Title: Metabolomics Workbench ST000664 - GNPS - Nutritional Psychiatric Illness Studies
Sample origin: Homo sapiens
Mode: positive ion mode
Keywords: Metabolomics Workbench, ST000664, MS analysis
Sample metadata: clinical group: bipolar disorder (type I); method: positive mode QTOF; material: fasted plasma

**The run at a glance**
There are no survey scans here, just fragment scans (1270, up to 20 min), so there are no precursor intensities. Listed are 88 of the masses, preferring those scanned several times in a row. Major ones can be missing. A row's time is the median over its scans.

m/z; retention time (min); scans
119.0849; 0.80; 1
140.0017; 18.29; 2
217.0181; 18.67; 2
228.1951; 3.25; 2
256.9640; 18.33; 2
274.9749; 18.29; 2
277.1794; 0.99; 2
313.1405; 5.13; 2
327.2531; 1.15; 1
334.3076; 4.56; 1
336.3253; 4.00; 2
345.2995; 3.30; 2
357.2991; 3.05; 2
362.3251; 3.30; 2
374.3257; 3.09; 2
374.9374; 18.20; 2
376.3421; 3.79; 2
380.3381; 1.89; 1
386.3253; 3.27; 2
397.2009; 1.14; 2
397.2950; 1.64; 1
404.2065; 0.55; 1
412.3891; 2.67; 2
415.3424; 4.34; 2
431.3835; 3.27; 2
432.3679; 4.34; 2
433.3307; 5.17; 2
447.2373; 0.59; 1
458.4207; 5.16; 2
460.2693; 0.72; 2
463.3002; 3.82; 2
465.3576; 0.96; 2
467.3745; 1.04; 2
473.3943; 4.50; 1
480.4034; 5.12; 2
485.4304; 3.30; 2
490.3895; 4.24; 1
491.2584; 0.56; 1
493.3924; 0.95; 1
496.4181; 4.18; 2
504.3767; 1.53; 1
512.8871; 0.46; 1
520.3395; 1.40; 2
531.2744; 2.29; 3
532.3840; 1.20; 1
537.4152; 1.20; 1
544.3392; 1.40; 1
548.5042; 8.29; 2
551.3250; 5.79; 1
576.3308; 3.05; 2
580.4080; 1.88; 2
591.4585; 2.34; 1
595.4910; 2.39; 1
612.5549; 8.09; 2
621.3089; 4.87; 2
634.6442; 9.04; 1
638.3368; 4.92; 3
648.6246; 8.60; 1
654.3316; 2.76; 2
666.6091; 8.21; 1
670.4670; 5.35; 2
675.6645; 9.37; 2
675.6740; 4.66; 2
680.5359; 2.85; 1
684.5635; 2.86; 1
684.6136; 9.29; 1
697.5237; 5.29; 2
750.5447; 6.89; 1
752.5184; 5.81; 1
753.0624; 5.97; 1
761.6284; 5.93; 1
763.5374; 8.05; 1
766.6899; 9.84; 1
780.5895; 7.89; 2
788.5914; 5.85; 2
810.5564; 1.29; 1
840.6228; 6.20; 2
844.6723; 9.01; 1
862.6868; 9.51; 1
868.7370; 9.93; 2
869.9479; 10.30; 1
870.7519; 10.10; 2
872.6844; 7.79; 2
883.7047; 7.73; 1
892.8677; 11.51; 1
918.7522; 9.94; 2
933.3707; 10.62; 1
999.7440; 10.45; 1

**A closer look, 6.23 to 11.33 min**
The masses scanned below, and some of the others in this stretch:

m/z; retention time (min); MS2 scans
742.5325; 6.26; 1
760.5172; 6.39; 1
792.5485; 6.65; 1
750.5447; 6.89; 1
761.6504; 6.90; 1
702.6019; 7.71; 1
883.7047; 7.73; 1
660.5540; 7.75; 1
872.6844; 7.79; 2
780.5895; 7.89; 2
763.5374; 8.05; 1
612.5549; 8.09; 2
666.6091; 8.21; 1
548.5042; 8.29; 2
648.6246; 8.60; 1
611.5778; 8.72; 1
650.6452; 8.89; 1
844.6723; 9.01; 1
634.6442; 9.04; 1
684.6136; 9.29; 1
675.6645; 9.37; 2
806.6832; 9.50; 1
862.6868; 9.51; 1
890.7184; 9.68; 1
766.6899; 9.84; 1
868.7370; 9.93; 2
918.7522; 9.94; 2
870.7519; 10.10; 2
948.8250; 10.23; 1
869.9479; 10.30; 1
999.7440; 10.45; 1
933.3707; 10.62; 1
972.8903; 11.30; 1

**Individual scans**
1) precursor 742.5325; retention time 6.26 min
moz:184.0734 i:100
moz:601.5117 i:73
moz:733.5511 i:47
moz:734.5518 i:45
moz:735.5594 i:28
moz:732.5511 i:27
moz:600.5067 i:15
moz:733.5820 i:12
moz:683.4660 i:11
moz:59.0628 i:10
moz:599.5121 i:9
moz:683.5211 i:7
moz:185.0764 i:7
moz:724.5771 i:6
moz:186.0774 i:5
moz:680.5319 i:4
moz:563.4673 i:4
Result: Tentative composition C41H77NO8P+. (p = 0.88).
Peak formulas, by exact mass: m/z 683.4660 C38H68O8P+ loss of C3H9N | m/z 184.0734 C5H15NO4P+

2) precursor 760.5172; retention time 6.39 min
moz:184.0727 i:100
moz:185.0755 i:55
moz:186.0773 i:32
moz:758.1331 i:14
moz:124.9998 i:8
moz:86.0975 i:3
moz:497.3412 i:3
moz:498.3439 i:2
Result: Lipid PS 34:2 (C40H74NO10P, [M+H]+); chains and positions are not fixed.

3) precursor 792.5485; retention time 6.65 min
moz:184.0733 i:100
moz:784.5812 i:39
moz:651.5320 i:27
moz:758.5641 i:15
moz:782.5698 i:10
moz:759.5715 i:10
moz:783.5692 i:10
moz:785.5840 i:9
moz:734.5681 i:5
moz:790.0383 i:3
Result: Precursor ion composition C45H79NO8P+; no structure assigned.
Peak formulas, by exact mass: m/z 184.0733 C5H15NO4P+

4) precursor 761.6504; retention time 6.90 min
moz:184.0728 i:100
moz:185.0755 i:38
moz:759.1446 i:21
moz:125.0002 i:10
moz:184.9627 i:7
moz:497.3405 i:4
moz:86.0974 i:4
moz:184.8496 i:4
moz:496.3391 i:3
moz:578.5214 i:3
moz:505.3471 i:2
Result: Fragments are those of a sphingomyelin. Mass fits SM 38:0;O2, C43H89N2O6P, as [M+H]+.
Peak formulas, by exact mass: m/z 184.0728 C5H15NO4P+ | m/z 125.0002 C2H6O4P+ | m/z 86.0974 C5H12N+

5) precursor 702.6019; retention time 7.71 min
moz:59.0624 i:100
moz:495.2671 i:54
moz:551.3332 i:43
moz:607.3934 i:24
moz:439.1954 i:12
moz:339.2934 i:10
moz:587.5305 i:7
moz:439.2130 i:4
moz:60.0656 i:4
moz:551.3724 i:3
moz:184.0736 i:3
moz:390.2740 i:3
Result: Tentative composition C44H80NO5+.

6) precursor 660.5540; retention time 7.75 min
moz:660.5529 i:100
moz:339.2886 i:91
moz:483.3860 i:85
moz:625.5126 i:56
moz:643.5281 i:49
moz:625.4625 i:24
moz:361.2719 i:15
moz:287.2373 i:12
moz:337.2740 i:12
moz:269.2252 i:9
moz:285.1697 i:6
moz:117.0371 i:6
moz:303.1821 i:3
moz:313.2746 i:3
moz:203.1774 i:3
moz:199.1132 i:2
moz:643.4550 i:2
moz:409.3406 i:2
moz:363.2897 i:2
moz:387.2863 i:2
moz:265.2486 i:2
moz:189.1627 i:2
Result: Tentative composition C41H74NO5+.
Peak formulas, by exact mass: m/z 660.5529 precursor | m/z 643.5281 C41H71O5+ loss of NH3 | m/z 361.2719 C23H37O3+ | m/z 339.2886 C21H39O3+ | m/z 337.2740 C21H37O3+ | m/z 287.2373 C20H31O+ | m/z 285.1697 C15H25O5+ | m/z 269.2252 C20H29+

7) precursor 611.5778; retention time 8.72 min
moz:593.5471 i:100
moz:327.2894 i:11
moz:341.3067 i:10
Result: Tentative composition C40H76NaO2+. This ion alone may not settle the call. Some main peaks are unassigned, so the spectrum may be mixed.

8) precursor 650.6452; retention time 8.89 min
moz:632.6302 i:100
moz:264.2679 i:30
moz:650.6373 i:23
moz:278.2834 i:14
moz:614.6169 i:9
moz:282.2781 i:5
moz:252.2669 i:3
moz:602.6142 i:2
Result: ceramide; Cer 42:1;O2; C42H83NO3; [M+H]+. Sum composition; the individual chains are not resolved.
Peak formulas, by exact mass: m/z 650.6373 precursor | m/z 632.6302 C42H82NO2+ loss of H2O | m/z 282.2781 C18H36NO+ | m/z 278.2834 C19H36N+ | m/z 264.2679 C18H34N+

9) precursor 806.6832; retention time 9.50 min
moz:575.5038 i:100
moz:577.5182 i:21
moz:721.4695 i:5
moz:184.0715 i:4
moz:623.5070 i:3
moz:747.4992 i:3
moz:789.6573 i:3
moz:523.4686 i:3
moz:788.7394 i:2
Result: Tentative composition C49H92NO7+. This ion alone may not settle the call. (p = 0.67).
Peak formulas, by exact mass: m/z 577.5182 C37H69O4+ | m/z 575.5038 C37H67O4+

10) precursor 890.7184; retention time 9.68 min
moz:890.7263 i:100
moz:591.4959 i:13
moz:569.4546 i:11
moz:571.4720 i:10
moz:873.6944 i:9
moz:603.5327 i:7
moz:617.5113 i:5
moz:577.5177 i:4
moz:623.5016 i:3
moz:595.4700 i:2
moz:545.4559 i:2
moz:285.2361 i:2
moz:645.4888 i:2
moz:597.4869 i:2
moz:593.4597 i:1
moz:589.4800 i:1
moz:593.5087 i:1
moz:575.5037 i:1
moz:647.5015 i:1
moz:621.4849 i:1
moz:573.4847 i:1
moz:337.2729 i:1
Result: Tentative composition C57H96NO6+.
Peak formulas, by exact mass: m/z 890.7263 precursor | m/z 873.6944 C57H93O6+ loss of NH3 | m/z 647.5015 C43H67O4+ | m/z 645.4888 C43H65O4+ | m/z 623.5016 C41H67O4+ | m/z 621.4849 C41H65O4+ | m/z 617.5113 C39H69O5+ | m/z 603.5327 C39H71O4+ | m/z 597.4869 C39H65O4+ | m/z 595.4700 C39H63O4+ | m/z 593.4597 C39H61O4+ | m/z 591.4959 C37H67O5+ | m/z 589.4800 C37H65O5+ | m/z 577.5177 C37H69O4+ | m/z 575.5037 C37H67O4+ | m/z 573.4847 C37H65O4+ | m/z 571.4720 C37H63O4+ | m/z 569.4546 C37H61O4+ | m/z 545.4559 C35H61O4+ | m/z 337.2729 C21H37O3+

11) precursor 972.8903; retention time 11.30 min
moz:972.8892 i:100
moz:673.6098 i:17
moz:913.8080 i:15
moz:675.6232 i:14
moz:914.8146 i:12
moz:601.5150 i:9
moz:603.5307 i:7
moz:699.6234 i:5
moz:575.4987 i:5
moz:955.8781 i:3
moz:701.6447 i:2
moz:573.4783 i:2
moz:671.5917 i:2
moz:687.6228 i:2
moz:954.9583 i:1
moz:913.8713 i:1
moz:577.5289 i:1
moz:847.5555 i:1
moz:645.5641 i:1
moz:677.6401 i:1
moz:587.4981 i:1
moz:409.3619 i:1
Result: Tentative composition C62H118NO6+. (p = 0.54).
Peak formulas, by exact mass: m/z 972.8892 precursor | m/z 914.8146 C58H108NO6+ loss of C4H10 | m/z 701.6447 C46H85O4+ | m/z 677.6401 C44H85O4+ | m/z 673.6098 C44H81O4+ | m/z 603.5307 C39H71O4+ | m/z 601.5150 C39H69O4+ | m/z 573.4783 C36H63NO4+•

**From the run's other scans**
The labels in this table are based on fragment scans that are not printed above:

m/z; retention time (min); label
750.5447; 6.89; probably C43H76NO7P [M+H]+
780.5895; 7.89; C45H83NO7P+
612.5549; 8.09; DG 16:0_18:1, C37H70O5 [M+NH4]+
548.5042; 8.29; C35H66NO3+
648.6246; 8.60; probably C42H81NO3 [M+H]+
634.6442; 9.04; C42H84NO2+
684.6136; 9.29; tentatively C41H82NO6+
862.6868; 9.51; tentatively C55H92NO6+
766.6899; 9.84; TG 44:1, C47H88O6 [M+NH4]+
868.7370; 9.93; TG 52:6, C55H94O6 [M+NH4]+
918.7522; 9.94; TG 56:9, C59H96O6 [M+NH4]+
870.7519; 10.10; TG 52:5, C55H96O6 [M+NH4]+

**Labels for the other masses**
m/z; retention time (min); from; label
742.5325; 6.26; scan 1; tentatively C41H77NO8P+
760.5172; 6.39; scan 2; likely PS 34:2, C40H74NO10P [M+H]+
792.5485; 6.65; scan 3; C45H79NO8P+
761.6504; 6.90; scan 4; SM 38:0;O2, C43H89N2O6P [M+H]+
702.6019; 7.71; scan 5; tentatively C44H80NO5+
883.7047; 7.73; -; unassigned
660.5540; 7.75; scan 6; tentatively C41H74NO5+
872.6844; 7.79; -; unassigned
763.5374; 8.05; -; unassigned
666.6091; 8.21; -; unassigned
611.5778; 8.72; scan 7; tentatively C40H76NaO2+ (the spectrum may be mixed)
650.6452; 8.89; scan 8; Cer 42:1;O2, C42H83NO3 [M+H]+
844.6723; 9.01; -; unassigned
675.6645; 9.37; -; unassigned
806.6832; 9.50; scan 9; tentatively C49H92NO7+
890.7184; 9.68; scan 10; tentatively C57H96NO6+
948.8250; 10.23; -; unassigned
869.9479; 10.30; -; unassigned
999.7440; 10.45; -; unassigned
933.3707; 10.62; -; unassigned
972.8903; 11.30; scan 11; tentatively C62H118NO6+